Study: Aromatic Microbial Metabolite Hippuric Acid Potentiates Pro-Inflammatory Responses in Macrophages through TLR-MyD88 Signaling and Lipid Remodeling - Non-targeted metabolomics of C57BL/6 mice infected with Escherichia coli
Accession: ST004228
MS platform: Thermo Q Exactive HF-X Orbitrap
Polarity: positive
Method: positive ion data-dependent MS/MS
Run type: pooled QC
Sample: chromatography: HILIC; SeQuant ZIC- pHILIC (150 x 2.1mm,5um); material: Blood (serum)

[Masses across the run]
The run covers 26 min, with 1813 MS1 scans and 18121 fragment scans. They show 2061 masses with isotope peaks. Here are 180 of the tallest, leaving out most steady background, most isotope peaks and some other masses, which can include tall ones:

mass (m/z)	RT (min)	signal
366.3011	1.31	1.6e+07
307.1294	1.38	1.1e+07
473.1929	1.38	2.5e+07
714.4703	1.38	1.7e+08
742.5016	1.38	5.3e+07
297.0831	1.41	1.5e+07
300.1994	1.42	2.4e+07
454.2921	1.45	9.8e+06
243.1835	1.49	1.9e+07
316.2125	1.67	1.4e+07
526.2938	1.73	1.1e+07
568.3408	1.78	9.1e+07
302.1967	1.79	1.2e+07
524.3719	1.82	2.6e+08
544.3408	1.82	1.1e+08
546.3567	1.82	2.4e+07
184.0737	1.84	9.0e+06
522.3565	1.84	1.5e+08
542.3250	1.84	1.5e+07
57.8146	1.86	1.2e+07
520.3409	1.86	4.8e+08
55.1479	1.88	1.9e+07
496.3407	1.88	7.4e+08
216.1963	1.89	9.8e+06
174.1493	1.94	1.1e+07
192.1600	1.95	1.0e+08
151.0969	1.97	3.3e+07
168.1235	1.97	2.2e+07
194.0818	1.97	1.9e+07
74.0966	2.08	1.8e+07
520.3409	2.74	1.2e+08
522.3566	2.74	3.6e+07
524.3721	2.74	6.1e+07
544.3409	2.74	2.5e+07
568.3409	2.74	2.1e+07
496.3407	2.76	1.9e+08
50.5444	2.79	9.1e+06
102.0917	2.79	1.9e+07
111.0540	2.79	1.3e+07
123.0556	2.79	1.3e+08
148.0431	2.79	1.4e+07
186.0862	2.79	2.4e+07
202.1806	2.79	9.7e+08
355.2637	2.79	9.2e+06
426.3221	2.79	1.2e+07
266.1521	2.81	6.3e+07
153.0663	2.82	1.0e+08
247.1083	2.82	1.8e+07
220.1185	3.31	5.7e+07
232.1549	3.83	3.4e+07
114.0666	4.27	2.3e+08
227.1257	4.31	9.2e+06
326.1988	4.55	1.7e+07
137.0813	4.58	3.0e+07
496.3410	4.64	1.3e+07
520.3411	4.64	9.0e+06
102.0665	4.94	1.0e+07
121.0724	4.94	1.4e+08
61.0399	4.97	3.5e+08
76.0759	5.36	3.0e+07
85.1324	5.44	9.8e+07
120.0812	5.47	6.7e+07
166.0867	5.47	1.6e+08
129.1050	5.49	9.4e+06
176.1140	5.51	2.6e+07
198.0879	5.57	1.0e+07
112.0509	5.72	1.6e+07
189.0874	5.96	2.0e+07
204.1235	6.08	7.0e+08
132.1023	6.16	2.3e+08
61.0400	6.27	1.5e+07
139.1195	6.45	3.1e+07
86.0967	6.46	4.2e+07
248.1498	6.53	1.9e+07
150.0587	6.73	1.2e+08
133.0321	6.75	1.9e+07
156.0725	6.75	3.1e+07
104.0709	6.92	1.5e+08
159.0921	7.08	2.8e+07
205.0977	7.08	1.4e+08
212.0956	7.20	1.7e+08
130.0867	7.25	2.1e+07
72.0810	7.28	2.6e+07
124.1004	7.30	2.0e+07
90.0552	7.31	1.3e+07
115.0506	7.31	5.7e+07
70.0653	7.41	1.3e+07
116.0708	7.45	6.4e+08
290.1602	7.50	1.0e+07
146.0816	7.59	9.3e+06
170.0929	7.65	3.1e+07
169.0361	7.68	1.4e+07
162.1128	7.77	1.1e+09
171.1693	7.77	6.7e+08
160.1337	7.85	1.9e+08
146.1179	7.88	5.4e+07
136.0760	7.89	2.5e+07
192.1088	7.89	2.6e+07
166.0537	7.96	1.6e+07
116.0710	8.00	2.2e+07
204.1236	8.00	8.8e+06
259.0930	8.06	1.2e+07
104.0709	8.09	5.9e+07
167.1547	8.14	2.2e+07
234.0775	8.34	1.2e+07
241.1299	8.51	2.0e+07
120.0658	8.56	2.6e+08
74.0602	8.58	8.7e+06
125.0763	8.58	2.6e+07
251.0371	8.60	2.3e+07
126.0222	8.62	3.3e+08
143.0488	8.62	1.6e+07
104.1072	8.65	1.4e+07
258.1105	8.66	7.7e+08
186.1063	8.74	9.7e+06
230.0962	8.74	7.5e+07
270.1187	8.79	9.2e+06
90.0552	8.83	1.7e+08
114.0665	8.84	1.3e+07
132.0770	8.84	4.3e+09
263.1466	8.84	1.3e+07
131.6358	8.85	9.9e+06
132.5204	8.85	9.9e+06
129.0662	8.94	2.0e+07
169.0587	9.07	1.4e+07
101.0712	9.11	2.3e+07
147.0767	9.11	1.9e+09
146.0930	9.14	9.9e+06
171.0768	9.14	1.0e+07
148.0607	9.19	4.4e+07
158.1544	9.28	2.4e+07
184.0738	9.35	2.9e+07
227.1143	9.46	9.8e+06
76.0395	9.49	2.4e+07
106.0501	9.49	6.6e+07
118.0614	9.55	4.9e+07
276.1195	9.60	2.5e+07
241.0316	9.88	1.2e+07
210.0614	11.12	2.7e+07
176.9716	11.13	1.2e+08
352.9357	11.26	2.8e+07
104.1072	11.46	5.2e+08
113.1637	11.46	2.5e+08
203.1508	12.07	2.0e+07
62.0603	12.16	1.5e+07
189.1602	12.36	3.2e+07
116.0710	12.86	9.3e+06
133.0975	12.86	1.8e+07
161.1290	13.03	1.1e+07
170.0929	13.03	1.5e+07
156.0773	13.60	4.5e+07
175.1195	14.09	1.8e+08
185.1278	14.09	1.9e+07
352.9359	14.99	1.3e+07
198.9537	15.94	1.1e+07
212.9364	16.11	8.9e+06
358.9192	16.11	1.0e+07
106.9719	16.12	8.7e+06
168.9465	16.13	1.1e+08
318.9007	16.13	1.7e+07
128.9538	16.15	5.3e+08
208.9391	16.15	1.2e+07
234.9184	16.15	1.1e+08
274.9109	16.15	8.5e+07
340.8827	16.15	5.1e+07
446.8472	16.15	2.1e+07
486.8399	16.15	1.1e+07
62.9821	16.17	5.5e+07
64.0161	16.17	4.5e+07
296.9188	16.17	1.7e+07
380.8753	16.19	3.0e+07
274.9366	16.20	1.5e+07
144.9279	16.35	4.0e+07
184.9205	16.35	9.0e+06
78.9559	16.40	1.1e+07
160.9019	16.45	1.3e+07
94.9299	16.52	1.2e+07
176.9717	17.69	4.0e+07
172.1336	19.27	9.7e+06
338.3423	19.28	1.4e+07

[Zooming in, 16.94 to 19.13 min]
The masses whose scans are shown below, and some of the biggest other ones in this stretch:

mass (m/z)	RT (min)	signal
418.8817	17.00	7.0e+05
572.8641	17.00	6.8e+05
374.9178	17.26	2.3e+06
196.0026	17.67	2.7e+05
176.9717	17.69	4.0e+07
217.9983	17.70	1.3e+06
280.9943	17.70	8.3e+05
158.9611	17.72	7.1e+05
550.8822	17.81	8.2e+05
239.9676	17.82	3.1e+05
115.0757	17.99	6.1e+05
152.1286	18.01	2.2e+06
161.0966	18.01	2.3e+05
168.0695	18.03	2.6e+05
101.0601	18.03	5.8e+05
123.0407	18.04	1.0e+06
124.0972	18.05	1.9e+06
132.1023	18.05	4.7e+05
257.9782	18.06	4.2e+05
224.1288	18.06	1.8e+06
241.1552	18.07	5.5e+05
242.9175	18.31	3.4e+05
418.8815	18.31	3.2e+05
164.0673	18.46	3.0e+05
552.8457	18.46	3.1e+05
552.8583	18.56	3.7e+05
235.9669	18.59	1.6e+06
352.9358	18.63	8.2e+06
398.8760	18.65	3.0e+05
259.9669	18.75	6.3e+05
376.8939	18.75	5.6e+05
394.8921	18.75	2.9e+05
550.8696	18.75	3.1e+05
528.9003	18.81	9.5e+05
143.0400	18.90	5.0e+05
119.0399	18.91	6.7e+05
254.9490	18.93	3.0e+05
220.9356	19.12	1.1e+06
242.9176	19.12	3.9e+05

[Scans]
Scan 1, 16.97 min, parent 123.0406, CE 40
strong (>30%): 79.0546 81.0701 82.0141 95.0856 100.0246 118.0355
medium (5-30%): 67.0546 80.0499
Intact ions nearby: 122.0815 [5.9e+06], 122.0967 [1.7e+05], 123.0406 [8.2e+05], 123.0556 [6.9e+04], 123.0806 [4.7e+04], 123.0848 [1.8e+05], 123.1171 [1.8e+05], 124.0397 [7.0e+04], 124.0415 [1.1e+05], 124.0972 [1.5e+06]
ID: Reads as magnesium adduct ion (MgC4H7N2O+). Confidence 0.75.

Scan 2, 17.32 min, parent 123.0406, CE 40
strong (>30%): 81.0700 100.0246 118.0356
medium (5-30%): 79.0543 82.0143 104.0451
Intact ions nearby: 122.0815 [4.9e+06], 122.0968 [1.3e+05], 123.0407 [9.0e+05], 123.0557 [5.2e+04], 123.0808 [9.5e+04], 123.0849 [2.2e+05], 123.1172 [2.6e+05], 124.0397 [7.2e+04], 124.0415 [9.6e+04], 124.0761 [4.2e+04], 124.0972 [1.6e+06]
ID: Reads as magnesium adduct ion (MgC4H7N2O+). Confidence 0.92.

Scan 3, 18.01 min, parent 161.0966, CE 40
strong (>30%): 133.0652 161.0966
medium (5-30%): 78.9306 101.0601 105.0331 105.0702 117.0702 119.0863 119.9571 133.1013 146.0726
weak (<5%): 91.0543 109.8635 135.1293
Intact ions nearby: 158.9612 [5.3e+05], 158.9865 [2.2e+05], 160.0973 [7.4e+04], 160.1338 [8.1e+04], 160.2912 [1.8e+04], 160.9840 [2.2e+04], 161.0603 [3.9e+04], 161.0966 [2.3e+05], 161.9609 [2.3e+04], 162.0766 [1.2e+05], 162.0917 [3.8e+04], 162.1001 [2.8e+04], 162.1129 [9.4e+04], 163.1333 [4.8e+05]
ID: The ion is C11H13O+. This scan alone may not settle the call. Confidence 0.97.
Peak assignments: 91.0543: C7H7+ (C4H6O lost); 105.0331: C7H5O+ (C4H8 lost); 105.0702: C8H9+ (C3H4O lost); 117.0702: C9H9+ (C2H4O lost); 119.0863: C9H11+ (C2H2O lost); 133.0652: C9H9O+ (C2H4 lost); 133.1013: C10H13+ (CO lost); 146.0726: C10H10O+•; 161.0966: precursor

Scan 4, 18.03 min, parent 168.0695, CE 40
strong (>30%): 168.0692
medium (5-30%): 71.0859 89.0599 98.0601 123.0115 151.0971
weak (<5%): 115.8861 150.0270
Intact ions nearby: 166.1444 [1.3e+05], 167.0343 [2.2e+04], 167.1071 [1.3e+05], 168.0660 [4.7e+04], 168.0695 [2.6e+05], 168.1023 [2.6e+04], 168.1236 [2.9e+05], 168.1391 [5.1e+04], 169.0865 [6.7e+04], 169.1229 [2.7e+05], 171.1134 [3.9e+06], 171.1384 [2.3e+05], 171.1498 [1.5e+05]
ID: Neutral losses: C2H7N to 123.0115. Formula candidates: C5H14NO3S+ 0.78. If C5H14NO3S+: fragment formulas: 123.0115 C3H7O3S+, 98.0601 C5H8NO+, 89.0599 C4H9O2+, 71.0859 C5H11+. The spectrum may be mixed.

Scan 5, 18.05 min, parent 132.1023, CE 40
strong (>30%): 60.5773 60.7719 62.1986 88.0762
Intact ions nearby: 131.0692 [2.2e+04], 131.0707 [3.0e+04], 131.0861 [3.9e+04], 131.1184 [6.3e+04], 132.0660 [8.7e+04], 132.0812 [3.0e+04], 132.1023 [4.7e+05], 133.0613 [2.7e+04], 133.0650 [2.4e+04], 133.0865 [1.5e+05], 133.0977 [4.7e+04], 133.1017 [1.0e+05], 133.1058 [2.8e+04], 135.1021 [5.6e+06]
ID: The ion is C6H14NO2+. Another ion of the same compound would help confirm this. Some main peaks are unassigned, so the spectrum may be mixed.

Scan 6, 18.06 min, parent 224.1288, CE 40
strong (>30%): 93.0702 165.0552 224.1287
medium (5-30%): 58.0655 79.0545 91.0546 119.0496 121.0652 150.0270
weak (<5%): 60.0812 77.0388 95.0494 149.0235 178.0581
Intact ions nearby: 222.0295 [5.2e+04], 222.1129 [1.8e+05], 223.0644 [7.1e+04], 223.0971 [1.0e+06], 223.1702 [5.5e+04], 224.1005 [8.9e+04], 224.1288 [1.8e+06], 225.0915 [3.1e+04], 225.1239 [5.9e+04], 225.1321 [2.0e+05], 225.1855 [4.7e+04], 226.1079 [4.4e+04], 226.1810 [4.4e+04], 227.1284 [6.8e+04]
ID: The ion is C12H18NO3+. Confidence 1.00.
Peak assignments: 58.0655: C3H8N+ (C9H10O3 lost); 60.0812: C3H10N+ (C9H8O3 lost); 77.0388: C6H5+ (C6H13NO3 lost); 79.0545: C6H7+ (C6H11NO3 lost); 91.0546: C7H7+ (C5H11NO3 lost); 93.0702: C7H9+ (C5H9NO3 lost); 95.0494: C6H7O+ (C6H11NO2 lost); 119.0496: C8H7O+ (C4H11NO2 lost); 121.0652: C8H9O+ (C4H9NO2 lost); 165.0552: C9H9O3+ (C3H9N lost); 224.1287: precursor
Candidates for C12H18NO3 [M]+, with the chance of each: tyrosine betaine, C[N+](C)(C)C(Cc1ccc(O)cc1)C(=O)O (0.10); C[N+](C)(C)CC(OC(=O)O)c1ccccc1 (in silico) (0.05); other (0.85)

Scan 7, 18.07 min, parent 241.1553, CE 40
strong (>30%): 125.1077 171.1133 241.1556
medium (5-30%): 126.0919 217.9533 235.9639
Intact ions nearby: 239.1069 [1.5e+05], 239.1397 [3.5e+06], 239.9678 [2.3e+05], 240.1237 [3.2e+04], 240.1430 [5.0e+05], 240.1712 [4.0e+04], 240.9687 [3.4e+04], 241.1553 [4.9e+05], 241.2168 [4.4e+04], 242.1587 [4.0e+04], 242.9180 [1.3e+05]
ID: Best ion formula, uncertain: C12H21N2O3+. Confidence 0.64.
Peak assignments: 125.1077: C7H13N2+ (C5H8O3 lost); 126.0919: C7H12NO+ (C5H9NO2 lost); 171.1133: C8H15N2O2+ (C4H6O lost); 241.1556: precursor

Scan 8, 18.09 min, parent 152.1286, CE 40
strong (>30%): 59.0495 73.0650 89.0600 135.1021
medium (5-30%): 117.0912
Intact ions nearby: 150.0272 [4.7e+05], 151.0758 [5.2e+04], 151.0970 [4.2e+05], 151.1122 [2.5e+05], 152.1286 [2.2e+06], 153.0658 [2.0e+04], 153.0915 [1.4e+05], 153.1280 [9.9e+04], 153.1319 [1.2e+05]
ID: Likely formula C6H14O3 ([M+NH4]+, ion C6H18NO3+). Confidence 0.97.
Peak assignments: 59.0495: C3H7O+; 73.0650: C4H9O+; 89.0600: C4H9O2+; 117.0912: C6H13O2+ (H2O + NH3 lost); 135.1021: C6H15O3+ (NH3 lost)
Candidates for C6H14O3 [M+NH4]+, with the chance of each: 2-(2-Ethoxyethoxy)ethanol, CCOCCOCCO (0.60); other (0.40)

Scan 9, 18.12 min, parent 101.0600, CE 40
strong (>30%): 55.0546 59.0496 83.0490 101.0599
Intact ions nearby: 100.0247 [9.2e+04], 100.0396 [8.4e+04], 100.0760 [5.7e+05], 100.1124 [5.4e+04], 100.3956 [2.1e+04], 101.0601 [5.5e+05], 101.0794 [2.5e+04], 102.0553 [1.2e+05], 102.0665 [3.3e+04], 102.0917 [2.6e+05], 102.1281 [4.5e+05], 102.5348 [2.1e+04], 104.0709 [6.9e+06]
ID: Likely formula C5H8O2 ([M+H]+, ion C5H9O2+). Confidence 0.96. Likely class: Lactones.
Peak assignments: 55.0546: C4H7+ (CH2O2 lost); 59.0496: C3H7O+ (C2H2O lost); 83.0490: C5H7O+ (H2O lost); 101.0599: precursor
Candidates for C5H8O2 [M+H]+, with the chance of each: 5-valerolactone, O=C1CCCCO1 (0.24); pent-2-enoic acid, CCC=CC(=O)O (0.09); 4-ethyloxetan-2-one, CCC1CC(=O)O1 (0.05); other (0.62)

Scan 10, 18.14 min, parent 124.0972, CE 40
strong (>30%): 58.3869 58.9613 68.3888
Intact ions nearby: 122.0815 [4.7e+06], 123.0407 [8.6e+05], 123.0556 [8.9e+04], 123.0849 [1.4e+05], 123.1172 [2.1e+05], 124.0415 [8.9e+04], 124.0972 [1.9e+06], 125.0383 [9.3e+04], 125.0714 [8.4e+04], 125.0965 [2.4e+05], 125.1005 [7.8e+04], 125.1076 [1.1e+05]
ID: Best ion formula, uncertain: C4H14NO3+. Another ion of the same compound would help confirm this.

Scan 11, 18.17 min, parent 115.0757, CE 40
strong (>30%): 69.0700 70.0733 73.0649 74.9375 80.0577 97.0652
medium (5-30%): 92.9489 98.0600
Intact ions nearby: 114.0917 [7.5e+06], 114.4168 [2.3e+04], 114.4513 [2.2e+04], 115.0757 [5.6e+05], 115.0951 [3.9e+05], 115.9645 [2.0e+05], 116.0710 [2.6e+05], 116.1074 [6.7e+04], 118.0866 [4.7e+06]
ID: Likely formula C6H10O2 ([M+H]+, ion C6H11O2+). Confidence 0.95.
Peak assignments: 69.0700: C5H9+ (CH2O2 lost); 73.0649: C4H9O+ (C2H2O lost); 97.0652: C6H9O+ (H2O lost)
Candidates for C6H10O2 [M+H]+, with the chance of each: Caprolactone, O=C1CCCCCO1 (0.44); Hexane-2,5-dione, CC(=O)CCC(C)=O (0.04); Gamma-Caprolactone, CCC1CCC(=O)O1 (0.04); 3,4-hexanedione, CCC(=O)C(=O)CC (0.04); other (0.44)

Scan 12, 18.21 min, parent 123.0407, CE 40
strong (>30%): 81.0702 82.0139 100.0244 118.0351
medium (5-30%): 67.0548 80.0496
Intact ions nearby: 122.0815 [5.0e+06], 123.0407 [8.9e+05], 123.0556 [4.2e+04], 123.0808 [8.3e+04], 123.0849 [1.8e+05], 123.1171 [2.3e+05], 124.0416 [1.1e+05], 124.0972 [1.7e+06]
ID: Reads as magnesium adduct ion (MgC4H7N2O+). Confidence 0.75.

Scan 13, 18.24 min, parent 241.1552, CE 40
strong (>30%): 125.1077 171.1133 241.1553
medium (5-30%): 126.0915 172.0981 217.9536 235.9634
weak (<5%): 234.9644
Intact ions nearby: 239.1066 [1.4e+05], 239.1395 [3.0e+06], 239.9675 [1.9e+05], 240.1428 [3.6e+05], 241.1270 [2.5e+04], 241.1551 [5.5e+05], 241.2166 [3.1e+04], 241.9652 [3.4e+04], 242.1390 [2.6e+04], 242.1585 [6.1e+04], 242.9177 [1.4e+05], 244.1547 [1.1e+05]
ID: Best ion formula, uncertain: C12H21N2O3+. Confidence 0.64.
Peak assignments: 125.1077: C7H13N2+ (C5H8O3 lost); 126.0915: C7H12NO+ (C5H9NO2 lost); 171.1133: C8H15N2O2+ (C4H6O lost); 172.0981: C8H14NO3+ (C4H7N lost); 241.1553: precursor

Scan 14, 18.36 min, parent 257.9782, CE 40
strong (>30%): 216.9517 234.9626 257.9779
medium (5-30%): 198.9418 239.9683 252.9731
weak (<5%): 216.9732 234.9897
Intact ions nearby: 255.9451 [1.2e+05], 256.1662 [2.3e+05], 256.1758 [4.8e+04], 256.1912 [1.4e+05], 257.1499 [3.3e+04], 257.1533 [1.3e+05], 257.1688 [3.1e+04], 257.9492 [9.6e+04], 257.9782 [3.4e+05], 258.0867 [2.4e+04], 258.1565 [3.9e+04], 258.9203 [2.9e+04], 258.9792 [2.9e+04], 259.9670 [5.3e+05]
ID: Likely inorganic or metal-containing ion. Confidence 0.80.

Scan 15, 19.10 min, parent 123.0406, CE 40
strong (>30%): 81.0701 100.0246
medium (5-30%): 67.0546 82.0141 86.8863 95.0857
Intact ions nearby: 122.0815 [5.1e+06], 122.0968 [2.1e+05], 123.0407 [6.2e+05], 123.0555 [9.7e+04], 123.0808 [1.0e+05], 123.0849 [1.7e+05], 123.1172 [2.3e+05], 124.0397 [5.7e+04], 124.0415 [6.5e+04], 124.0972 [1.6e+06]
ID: Reads as magnesium adduct ion (MgC4H7N2O+). This scan alone may not settle the call. Confidence 0.90. The spectrum may be mixed.

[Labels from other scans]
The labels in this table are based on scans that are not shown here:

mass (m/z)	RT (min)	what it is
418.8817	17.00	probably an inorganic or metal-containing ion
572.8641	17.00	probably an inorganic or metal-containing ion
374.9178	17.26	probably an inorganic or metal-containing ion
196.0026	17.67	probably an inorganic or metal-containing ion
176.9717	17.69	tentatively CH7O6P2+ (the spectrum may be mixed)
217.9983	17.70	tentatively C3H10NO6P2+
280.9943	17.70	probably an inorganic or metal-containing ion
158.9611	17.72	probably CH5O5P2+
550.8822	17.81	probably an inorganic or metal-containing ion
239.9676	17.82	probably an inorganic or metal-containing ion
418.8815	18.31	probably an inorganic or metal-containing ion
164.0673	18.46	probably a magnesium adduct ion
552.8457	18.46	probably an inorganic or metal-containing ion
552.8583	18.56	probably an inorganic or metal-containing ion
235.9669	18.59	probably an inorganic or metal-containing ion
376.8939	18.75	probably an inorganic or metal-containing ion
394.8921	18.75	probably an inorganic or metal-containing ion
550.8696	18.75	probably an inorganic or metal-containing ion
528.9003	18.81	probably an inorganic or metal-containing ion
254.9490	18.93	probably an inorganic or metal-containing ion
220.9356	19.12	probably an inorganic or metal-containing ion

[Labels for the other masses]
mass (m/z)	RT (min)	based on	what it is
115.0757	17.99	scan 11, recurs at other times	probably C6H10O2 [M+H]+ (perhaps background, or a peak's tail)
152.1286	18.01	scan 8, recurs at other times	probably C6H14O3 [M+NH4]+ (perhaps background, or a peak's tail)
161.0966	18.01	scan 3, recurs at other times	probably C11H13O+ (perhaps background, or a peak's tail)
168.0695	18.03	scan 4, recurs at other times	unlabelled (perhaps background, or a peak's tail)
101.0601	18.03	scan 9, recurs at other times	probably C5H8O2 [M+H]+ (perhaps background, or a peak's tail)
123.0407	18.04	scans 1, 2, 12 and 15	probably a magnesium adduct ion
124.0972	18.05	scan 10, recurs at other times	tentatively C4H14NO3+ (perhaps background, or a peak's tail)
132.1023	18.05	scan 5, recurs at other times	probably C6H14NO2+ (the spectrum may be mixed) (perhaps background, or a peak's tail)
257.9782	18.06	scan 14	probably an inorganic or metal-containing ion
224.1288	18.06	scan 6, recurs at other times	C12H18NO3+ (perhaps background, or a peak's tail)
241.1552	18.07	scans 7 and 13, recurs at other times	tentatively C12H21N2O3+ (perhaps background, or a peak's tail)
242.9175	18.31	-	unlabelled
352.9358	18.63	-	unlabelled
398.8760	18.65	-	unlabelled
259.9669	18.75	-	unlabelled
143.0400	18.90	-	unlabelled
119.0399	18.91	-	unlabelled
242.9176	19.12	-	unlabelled